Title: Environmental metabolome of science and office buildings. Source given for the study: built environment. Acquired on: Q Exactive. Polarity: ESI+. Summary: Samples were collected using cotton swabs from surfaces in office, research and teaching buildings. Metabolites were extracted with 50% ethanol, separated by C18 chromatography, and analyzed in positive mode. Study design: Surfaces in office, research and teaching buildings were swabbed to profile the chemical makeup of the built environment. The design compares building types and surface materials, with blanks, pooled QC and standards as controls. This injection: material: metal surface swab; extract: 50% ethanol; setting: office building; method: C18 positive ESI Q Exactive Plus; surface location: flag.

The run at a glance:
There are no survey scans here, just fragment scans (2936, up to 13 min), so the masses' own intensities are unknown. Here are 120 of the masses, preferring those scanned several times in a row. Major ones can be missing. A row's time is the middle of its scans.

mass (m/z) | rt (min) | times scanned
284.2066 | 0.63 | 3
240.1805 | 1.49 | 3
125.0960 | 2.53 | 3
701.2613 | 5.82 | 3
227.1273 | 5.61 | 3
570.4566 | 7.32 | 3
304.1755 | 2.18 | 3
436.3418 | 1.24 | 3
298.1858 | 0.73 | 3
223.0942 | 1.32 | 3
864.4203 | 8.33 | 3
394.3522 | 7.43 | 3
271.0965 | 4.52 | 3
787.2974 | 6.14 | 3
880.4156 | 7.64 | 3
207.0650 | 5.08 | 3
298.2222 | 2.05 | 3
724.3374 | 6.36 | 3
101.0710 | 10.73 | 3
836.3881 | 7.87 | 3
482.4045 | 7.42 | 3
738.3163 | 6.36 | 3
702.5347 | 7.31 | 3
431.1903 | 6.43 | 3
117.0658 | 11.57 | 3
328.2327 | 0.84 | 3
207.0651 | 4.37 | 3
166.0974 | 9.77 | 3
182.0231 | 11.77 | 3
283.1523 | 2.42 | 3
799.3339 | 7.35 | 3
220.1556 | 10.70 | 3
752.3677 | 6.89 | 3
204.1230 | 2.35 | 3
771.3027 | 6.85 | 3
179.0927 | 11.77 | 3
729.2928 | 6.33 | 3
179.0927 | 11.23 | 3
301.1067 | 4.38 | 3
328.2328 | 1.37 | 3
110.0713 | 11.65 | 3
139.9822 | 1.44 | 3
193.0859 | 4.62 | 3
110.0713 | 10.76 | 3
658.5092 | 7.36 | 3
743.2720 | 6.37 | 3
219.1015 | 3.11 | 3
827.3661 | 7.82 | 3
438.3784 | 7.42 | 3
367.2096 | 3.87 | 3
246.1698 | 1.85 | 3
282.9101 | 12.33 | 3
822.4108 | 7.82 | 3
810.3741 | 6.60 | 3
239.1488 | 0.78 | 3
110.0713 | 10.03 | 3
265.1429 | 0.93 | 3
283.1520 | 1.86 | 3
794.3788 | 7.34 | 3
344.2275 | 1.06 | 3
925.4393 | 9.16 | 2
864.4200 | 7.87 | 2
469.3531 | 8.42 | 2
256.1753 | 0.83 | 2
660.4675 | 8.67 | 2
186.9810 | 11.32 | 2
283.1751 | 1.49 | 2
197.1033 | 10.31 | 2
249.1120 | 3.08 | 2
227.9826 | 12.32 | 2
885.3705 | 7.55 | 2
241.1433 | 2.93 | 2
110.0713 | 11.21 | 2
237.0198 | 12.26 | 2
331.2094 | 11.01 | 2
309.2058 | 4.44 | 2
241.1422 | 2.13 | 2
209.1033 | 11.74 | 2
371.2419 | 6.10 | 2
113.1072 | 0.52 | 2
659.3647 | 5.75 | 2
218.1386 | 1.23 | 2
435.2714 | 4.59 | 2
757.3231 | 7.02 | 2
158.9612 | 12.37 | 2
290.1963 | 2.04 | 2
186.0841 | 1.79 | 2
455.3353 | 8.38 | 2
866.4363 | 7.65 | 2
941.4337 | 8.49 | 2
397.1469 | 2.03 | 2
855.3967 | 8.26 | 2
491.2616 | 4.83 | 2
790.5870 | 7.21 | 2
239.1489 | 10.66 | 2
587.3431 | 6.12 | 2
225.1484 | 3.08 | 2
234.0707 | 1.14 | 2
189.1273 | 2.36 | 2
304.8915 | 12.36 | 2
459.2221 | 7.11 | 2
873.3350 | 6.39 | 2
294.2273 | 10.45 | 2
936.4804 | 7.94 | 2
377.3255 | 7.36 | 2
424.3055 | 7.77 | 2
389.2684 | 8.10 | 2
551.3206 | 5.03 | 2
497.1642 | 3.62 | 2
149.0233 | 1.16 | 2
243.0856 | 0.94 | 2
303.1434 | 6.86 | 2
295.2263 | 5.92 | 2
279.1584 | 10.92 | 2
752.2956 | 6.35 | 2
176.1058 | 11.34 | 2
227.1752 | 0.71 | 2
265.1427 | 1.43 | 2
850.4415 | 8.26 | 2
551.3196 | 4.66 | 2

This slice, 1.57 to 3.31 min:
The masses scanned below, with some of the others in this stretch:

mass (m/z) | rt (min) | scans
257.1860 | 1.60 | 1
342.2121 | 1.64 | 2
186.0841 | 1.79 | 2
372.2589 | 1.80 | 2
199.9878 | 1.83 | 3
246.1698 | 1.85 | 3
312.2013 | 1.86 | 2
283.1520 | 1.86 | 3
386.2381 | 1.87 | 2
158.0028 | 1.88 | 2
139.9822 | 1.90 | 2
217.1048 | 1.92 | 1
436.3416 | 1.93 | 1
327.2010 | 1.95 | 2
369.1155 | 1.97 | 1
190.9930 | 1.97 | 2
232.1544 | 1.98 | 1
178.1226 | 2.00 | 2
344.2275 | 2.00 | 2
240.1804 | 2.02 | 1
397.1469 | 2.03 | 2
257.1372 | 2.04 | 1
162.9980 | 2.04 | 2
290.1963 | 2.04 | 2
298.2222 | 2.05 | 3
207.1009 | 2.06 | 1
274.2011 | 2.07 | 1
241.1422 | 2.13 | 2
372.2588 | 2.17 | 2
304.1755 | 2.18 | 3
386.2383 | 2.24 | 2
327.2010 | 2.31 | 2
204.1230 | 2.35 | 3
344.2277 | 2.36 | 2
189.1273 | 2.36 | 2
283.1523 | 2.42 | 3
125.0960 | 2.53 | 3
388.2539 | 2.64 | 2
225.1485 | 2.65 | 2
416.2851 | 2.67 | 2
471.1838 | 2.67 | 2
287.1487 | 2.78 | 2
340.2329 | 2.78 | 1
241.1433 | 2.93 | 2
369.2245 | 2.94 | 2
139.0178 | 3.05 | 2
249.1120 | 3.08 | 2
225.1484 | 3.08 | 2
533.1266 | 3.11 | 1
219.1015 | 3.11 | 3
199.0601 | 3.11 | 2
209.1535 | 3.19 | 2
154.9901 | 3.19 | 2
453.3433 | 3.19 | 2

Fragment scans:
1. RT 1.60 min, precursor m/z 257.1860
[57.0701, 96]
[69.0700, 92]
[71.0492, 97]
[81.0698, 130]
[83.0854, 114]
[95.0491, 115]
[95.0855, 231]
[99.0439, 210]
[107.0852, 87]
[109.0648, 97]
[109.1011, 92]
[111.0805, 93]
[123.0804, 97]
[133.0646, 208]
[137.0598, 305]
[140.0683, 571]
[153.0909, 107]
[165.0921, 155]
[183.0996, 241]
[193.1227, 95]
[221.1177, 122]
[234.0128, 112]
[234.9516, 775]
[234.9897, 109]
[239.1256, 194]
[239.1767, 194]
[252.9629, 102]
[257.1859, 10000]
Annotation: Best ion formula, uncertain: C13H25N2O3+. This ion alone may not settle the call.

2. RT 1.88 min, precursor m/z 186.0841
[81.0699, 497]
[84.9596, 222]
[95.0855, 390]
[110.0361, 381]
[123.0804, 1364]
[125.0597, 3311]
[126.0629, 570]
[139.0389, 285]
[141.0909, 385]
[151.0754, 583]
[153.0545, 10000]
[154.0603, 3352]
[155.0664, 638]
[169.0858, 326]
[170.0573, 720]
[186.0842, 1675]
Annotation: Likely 3,4,5-Trimethoxyphenol, COc1cc(O)cc(OC)c1OC or a close isomer (C9H12O4, [M+H]+). (p = 0.73) Class: Phenols. What was isolated is the M+1 isotope of that ion.

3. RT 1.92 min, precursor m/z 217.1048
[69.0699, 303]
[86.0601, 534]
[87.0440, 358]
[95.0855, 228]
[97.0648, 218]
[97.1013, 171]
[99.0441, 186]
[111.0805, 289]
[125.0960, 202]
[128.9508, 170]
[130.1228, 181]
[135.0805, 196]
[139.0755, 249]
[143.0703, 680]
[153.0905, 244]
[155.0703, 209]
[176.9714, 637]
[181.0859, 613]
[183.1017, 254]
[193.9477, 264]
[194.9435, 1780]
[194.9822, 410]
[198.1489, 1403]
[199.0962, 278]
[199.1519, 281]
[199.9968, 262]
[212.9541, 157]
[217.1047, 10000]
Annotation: Low-mass fragments fit 143.0703 C7H11O3+, 86.0601 C4H8NO+. No formula scored well. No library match.

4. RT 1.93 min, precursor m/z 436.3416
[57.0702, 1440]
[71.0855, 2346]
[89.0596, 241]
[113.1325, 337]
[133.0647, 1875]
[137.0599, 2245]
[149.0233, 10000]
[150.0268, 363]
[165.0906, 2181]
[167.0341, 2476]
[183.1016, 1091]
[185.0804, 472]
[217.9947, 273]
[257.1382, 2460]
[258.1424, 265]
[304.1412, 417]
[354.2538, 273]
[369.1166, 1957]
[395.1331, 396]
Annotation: Composition C26H46NO4+; not identified further. (p = 0.97). Class: Benzene and substituted derivatives. A better scan would help confirm this.
Annotated peaks: 185.0804 C9H13O4+; 183.1016 C10H15O3+; 167.0341 C8H7O4+; 165.0906 C10H13O2+; 149.0233 C8H5O3+; 137.0599 C8H9O2+; 133.0647 C9H9O+; 71.0855 C5H11+; 57.0702 C4H9+

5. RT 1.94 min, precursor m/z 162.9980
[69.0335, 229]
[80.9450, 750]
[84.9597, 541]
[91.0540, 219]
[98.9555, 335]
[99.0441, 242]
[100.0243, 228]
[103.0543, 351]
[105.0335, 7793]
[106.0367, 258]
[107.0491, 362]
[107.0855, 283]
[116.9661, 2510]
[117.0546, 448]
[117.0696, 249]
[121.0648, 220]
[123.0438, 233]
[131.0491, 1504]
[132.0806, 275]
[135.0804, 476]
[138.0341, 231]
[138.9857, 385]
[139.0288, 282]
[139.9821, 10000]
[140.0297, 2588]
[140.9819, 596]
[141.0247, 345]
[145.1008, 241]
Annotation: Likely inorganic or metal-containing ion. A better scan would help confirm this. (p = 0.78)

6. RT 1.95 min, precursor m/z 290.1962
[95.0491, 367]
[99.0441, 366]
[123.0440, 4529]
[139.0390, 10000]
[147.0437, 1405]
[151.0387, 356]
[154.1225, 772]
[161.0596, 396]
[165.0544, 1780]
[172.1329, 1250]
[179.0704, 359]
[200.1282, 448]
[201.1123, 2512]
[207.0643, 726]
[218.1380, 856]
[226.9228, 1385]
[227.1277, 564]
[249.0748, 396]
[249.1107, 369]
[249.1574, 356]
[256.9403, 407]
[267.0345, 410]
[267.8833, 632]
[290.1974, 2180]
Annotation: Best ion formula, uncertain: C14H28NO5+. A better scan would help confirm this. (p = 0.72).
Annotated peaks: 290.1974 precursor; 227.1277 C12H19O4+; 218.1380 C10H20NO4+ loss of C4H8O; 201.1123 C10H17O4+ loss of C4H11NO; 200.1282 C10H18NO3+ loss of C4H10O2; 172.1329 C9H18NO2+; 154.1225 C9H16NO+; 147.0437 C9H7O2+; 139.0390 C7H7O3+; 123.0440 C7H7O2+

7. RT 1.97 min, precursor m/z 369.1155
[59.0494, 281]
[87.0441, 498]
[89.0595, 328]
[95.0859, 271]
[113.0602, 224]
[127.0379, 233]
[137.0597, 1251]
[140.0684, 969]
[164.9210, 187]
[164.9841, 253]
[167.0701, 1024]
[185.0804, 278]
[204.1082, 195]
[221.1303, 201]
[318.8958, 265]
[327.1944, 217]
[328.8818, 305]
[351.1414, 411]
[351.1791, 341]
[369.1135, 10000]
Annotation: Best ion formula, uncertain: C15H22NaO9+. A better scan would help confirm this. (p = 0.77).
Annotated peaks: 369.1135 precursor; 185.0804 C9H13O4+; 167.0701 C9H11O3+; 137.0597 C8H9O2+; 113.0602 C6H9O2+; 95.0859 C7H11+; 89.0595 C4H9O2+; 87.0441 C4H7O2+; 59.0494 C3H7O+
Possible structures for C15H22O9 [M+Na]+ (probability): Deutzioside, CC1=COC(OC2OC(CO)C(O)C(O)C2O)C2C3OC3C(O)C12 (0.09); CC(=O)OCC1OC(OC(C)=O)C2OC(C)(C)OC2C1OC(C)=O (0.04); other (0.87)

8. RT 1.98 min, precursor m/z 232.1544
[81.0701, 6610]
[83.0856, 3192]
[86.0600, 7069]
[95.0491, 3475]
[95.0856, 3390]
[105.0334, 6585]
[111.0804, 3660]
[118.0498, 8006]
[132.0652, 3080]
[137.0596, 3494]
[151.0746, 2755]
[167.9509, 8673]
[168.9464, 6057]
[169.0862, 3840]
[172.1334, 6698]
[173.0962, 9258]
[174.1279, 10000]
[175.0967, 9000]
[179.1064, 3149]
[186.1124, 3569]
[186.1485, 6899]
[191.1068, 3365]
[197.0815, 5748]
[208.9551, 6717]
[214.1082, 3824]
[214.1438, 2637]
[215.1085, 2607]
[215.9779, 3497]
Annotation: Composition C11H22NO4+; not identified further. A better scan would help confirm this. (p = 0.97).
Annotated peaks: 214.1438 C11H20NO3+ loss of H2O; 186.1485 C10H20NO2+ loss of CH2O2; 186.1124 C9H16NO3+ loss of C2H6O; 179.1064 C11H15O2+ loss of 2 H2O + NH3; 175.0967 C8H15O4+ loss of C3H7N; 172.1334 C9H18NO2+ loss of C2H4O2; 169.0862 C9H13O3+; 151.0746 C9H11O2+; 137.0596 C8H9O2+; 132.0652 C5H10NO3+; 118.0498 C4H8NO3+; 111.0804 C7H11O+; 105.0334 C7H5O+; 95.0856 C7H11+; 95.0491 C6H7O+; 86.0600 C4H8NO+; 83.0856 C6H11+; 81.0701 C6H9+

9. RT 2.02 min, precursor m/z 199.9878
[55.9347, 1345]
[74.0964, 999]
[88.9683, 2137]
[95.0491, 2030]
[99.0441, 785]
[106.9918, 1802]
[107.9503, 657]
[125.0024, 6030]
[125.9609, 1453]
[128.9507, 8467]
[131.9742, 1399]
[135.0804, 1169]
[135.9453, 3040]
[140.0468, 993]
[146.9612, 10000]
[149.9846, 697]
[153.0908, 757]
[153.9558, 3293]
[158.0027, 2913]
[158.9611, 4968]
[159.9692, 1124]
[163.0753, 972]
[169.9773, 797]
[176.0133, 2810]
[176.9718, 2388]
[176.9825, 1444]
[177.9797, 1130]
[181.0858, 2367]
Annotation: Reads as iron adduct ion (FeC5H8N2O3+). (p = 0.95)

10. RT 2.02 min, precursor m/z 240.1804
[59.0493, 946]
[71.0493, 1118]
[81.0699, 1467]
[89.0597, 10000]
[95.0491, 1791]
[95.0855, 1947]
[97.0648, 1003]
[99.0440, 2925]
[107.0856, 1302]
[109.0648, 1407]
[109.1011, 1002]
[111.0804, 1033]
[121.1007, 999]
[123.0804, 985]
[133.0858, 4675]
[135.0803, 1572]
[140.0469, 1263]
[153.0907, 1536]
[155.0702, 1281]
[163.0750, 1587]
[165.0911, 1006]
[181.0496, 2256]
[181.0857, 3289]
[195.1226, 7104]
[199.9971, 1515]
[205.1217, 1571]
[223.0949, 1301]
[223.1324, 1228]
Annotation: Likely formula C10H22O5 ([M+NH4]+, ion C10H26NO5+). A better scan would help confirm this. (p = 0.90).
Annotated peaks: 195.1226 C8H19O5+ loss of C2H7N; 123.0804 C8H11O+; 121.1007 C9H13+; 111.0804 C7H11O+; 109.1011 C8H13+; 109.0648 C7H9O+; 107.0856 C8H11+; 99.0440 C5H7O2+; 97.0648 C6H9O+; 95.0855 C7H11+; 95.0491 C6H7O+; 89.0597 C4H9O2+; 81.0699 C6H9+; 71.0493 C4H7O+; 59.0493 C3H7O+

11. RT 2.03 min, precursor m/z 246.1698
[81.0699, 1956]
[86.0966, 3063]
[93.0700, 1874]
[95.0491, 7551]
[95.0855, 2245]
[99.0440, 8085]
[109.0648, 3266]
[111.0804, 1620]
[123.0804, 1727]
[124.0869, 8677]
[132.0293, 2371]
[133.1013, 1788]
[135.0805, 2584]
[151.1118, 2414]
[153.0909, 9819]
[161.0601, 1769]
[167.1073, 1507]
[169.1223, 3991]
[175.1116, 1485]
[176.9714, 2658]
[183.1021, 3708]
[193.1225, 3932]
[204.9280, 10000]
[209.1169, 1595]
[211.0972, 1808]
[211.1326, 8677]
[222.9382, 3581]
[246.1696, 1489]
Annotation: Composition C12H24NO4+; not identified further. (p = 1.00).
Annotated peaks: 246.1696 precursor; 211.1326 C12H19O3+ loss of H2O + NH3; 193.1225 C12H17O2+ loss of 2 H2O + NH3; 183.1021 C10H15O3+; 175.1116 C12H15O+; 169.1223 C10H17O2+ loss of C2H7NO2; 167.1073 C10H15O2+; 153.0909 C9H13O2+; 151.1118 C10H15O+; 135.0805 C9H11O+; 133.1013 C10H13+; 123.0804 C8H11O+; 111.0804 C7H11O+; 109.0648 C7H9O+; 99.0440 C5H7O2+; 95.0855 C7H11+; 95.0491 C6H7O+; 93.0700 C7H9+; 81.0699 C6H9+

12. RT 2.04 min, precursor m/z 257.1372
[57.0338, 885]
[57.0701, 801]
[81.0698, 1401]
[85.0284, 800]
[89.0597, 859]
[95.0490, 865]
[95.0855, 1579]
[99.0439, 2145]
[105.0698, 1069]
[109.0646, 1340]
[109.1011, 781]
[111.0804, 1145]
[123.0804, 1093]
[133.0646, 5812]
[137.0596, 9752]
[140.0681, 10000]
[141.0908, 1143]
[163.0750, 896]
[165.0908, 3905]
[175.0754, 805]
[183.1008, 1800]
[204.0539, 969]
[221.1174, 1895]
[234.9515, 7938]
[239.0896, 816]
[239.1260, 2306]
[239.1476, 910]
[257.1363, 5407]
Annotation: Best ion formula, uncertain: C13H21O5+. (p = 0.57).
Annotated peaks: 257.1363 precursor; 221.1174 C13H17O3+ loss of 2 H2O; 183.1008 C10H15O3+ loss of C3H6O2; 175.0754 C11H11O2+; 165.0908 C10H13O2+ loss of C3H8O3; 163.0750 C10H11O2+; 141.0908 C8H13O2+; 137.0596 C8H9O2+; 133.0646 C9H9O+; 123.0804 C8H11O+; 111.0804 C7H11O+; 109.1011 C8H13+; 109.0646 C7H9O+; 105.0698 C8H9+; 99.0439 C5H7O2+; 95.0855 C7H11+; 95.0490 C6H7O+; 89.0597 C4H9O2+; 85.0284 C4H5O2+; 81.0698 C6H9+; 57.0701 C4H9+; 57.0338 C3H5O+
Possible structures for C13H20O5 [M+H]+ (probability): 2-[4-(3-Hydroxypropyl)-2-methoxyphenoxy]-1,3-propanediol, COc1cc(CCCO)ccc1OC(CO)CO (0.42); other (0.58)

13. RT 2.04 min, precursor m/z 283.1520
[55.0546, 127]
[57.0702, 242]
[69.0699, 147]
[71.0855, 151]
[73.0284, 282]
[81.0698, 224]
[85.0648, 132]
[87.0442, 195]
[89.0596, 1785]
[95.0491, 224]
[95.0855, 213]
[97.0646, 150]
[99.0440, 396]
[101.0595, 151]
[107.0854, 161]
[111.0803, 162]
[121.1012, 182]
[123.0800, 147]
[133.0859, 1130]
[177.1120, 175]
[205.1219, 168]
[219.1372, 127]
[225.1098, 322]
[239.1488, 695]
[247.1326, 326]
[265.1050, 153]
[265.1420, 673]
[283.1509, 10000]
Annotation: Losses from the precursor: H2O to 265.1420. Low-mass fragments fit 133.0859 C6H13O3+, 123.0800 C8H11O+, 121.1012 C9H13+, 111.0803 C7H11O+, 107.0854 C8H11+, 101.0595 C5H9O2+, 99.0440 C5H7O2+, 97.0646 C6H9O+, 95.0855 C7H11+, 95.0491 C6H7O+, 89.0596 C4H9O2+, 87.0442 C4H7O2+, 85.0648 C5H9O+, 81.0698 C6H9+, 73.0284 C3H5O2+, 71.0855 C5H11+, 69.0699 C5H9+, 57.0702 C4H9+, 55.0546 C4H7+. No formula scored well. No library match.

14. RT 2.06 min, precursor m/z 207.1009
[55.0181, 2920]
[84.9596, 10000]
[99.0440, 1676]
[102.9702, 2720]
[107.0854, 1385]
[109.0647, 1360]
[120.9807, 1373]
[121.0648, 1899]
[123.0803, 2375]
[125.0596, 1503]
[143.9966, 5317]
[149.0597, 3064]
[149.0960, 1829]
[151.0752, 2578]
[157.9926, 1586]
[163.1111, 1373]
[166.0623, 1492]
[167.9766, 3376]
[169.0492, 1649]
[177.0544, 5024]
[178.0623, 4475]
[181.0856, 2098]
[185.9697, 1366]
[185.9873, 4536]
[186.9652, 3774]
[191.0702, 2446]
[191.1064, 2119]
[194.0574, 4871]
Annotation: Likely formula C12H14O3 ([M+H]+, ion C12H15O3+).

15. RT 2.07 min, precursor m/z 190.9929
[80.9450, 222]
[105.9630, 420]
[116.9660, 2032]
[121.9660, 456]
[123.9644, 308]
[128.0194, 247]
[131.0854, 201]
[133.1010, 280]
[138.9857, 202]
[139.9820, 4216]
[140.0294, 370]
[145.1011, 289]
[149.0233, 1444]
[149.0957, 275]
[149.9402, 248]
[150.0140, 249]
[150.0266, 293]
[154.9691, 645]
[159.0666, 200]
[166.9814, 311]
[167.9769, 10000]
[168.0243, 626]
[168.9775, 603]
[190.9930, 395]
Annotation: Likely inorganic or metal-containing ion. (p = 0.80)

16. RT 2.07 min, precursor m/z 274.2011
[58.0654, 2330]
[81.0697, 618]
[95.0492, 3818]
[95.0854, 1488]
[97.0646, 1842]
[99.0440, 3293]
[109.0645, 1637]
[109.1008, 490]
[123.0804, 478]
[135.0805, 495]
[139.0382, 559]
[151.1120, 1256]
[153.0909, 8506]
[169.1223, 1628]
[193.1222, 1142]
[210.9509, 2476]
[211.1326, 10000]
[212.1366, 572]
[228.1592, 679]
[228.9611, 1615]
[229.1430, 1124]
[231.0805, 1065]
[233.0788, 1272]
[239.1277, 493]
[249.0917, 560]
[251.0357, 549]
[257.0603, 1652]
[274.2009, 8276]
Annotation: Best ion formula, uncertain: C14H28NO4+. (p = 0.81).
Annotated peaks: 274.2009 precursor; 229.1430 C12H21O4+ loss of C2H7N; 228.1592 C12H22NO3+ loss of C2H6O; 211.1326 C12H19O3+; 193.1222 C12H17O2+; 169.1223 C10H17O2+; 139.0382 C7H7O3+; 135.0805 C9H11O+; 123.0804 C8H11O+; 109.1008 C8H13+; 109.0645 C7H9O+; 99.0440 C5H7O2+; 97.0646 C6H9O+; 95.0854 C7H11+; 95.0492 C6H7O+; 81.0697 C6H9+

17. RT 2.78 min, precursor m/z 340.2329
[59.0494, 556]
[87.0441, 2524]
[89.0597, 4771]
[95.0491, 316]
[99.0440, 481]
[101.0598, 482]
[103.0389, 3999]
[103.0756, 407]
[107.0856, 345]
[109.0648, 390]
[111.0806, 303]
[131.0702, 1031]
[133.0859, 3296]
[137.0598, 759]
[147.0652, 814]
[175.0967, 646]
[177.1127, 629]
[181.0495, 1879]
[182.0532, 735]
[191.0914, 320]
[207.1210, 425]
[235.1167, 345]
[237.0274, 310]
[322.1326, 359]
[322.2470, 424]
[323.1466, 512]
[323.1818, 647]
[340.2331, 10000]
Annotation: Best ion formula, uncertain: C15H34NO7+. This ion alone may not settle the call. (p = 0.64).
Annotated peaks: 340.2331 precursor; 177.1127 C8H17O4+; 175.0967 C8H15O4+; 147.0652 C6H11O4+; 137.0598 C8H9O2+; 133.0859 C6H13O3+; 131.0702 C6H11O3+; 111.0806 C7H11O+; 109.0648 C7H9O+; 107.0856 C8H11+; 103.0756 C5H11O2+; 103.0389 C4H7O3+; 101.0598 C5H9O2+; 99.0440 C5H7O2+; 95.0491 C6H7O+; 89.0597 C4H9O2+; 87.0441 C4H7O2+; 59.0494 C3H7O+

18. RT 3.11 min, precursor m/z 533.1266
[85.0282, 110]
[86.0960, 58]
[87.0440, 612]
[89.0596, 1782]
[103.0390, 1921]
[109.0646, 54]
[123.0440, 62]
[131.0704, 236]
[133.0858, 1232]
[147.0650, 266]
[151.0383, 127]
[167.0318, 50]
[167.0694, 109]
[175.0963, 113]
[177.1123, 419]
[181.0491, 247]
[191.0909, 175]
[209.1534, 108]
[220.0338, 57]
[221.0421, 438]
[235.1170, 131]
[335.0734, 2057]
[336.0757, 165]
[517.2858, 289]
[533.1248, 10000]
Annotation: Likely formula C23H26O13 ([M+Na]+, ion C23H26NaO13+). (p = 0.95). Class: Tannins.
Annotated peaks: 533.1248 precursor; 335.0734 C14H16NaO8+; 235.1170 C10H19O6+; 221.0421 C9H10NaO5+; 209.1534 C13H21O2+; 191.0909 C8H15O5+; 181.0491 C9H9O4+; 177.1123 C8H17O4+; 175.0963 C8H15O4+; 167.0694 C9H11O3+; 151.0383 C8H7O3+; 147.0650 C6H11O4+; 133.0858 C6H13O3+; 131.0704 C6H11O3+; 103.0390 C4H7O3+; 89.0596 C4H9O2+; 87.0440 C4H7O2+; 85.0282 C4H5O2+
Possible structures for C23H26O13 [M+Na]+ (probability): COc1cc(C(=O)OCC2OC(Oc3c(OC)cc(C(=O)O)cc3OC)C(O)C(O)C2O)ccc1O (in silico) (0.07); COc1cc(C(=O)O)ccc1OC1OC(COC(=O)c2cc(OC)c(O)c(OC)c2)C(O)C(O)C1O (0.05); COc1cc(C(=O)OCC2OC(OC(=O)c3cc(OC)c(O)c(OC)c3)C(O)C(O)C2O)ccc1O (in silico) (0.05); other (0.83)

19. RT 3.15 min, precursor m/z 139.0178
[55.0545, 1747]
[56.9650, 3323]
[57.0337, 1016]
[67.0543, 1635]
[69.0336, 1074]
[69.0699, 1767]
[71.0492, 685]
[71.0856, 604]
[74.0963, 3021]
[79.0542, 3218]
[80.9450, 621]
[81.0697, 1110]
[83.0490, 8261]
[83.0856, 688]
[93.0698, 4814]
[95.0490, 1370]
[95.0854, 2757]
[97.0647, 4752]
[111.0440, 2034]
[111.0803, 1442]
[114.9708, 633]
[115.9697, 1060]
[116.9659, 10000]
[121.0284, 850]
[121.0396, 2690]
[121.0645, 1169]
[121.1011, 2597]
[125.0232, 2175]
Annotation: Low-mass fragments fit 57.0337 C3H5O+, 55.0545 C4H7+. No formula scored well. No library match.

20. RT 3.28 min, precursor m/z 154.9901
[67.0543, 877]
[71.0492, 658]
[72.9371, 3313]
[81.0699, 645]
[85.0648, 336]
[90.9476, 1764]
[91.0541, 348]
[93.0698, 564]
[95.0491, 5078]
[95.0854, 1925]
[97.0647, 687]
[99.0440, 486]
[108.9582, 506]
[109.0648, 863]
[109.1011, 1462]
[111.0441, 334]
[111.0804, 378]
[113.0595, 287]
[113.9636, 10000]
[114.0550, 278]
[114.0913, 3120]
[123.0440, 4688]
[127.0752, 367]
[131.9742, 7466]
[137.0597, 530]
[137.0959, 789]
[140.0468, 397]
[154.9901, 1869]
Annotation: Reads as iron adduct ion (FeC4H7N2O+). (p = 0.89)

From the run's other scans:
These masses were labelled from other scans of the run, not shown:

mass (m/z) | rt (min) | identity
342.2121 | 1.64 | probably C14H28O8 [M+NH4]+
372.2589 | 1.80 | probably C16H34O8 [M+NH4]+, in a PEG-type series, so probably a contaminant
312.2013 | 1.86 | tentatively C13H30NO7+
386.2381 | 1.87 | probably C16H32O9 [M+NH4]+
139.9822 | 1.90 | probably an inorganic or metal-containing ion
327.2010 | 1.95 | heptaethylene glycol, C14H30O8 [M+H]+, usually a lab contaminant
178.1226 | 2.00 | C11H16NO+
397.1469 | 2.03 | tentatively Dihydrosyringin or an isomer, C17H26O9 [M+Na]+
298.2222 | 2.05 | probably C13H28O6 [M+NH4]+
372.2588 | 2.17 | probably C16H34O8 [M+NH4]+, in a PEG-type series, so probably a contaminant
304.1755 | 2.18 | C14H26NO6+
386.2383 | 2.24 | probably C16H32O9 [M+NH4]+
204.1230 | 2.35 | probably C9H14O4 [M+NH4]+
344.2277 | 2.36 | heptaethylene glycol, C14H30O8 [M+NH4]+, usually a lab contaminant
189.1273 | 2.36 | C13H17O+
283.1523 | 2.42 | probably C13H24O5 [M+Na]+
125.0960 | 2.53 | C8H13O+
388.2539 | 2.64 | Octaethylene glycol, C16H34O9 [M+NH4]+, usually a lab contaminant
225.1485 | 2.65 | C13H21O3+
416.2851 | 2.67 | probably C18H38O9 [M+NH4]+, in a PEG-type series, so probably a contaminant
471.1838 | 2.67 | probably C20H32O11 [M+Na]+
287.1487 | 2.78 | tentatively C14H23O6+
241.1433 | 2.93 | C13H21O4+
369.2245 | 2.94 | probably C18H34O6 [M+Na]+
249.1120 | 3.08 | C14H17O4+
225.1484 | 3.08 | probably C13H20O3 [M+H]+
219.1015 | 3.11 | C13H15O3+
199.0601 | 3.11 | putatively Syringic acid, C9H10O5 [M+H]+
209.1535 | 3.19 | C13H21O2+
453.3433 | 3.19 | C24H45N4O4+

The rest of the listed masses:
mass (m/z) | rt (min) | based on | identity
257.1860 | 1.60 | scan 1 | tentatively C13H25N2O3+
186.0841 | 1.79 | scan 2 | perhaps an isotope peak of C9H13O4+
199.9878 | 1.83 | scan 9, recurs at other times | probably an iron adduct ion (perhaps background, or a peak's tail)
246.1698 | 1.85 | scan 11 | C12H24NO4+
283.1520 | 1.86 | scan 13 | unknown
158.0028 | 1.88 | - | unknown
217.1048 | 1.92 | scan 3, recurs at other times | unknown (perhaps background, or a peak's tail)
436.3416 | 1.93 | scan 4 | probably C26H46NO4+
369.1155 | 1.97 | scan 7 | tentatively C15H22NaO9+
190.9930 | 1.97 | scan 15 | probably an inorganic or metal-containing ion
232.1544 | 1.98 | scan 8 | probably C11H22NO4+
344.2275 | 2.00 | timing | probably [M+NH4]+ of the molecule that gives 327.2010 (heptaethylene glycol), usually a lab contaminant
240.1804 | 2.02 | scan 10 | probably C10H22O5 [M+NH4]+
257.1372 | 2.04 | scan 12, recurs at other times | tentatively C13H21O5+ (perhaps background, or a peak's tail)
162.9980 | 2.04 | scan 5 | probably an inorganic or metal-containing ion
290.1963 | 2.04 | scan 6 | tentatively C14H28NO5+
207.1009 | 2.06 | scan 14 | probably C12H14O3 [M+H]+
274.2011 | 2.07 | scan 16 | tentatively C14H28NO4+
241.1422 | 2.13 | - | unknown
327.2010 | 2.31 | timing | probably [M+H]+ of the molecule that gives 344.2277 (heptaethylene glycol), usually a lab contaminant
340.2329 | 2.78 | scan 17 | tentatively C15H34NO7+
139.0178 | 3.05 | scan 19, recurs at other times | unknown (perhaps background, or a peak's tail)
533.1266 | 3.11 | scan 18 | probably C23H26O13 [M+Na]+
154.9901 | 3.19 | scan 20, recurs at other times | probably an iron adduct ion (perhaps background, or a peak's tail)

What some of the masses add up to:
- At 1.95 min, 2 masses probably come from one molecule, heptaethylene glycol (C14H30O8), usually a lab contaminant: 327.2010 [M+H]+ and 344.2275 [M+NH4]+.
- At 2.36 min, 2 masses probably come from one molecule, heptaethylene glycol (C14H30O8), usually a lab contaminant: 344.2277 [M+NH4]+ and 327.2010 [M+H]+.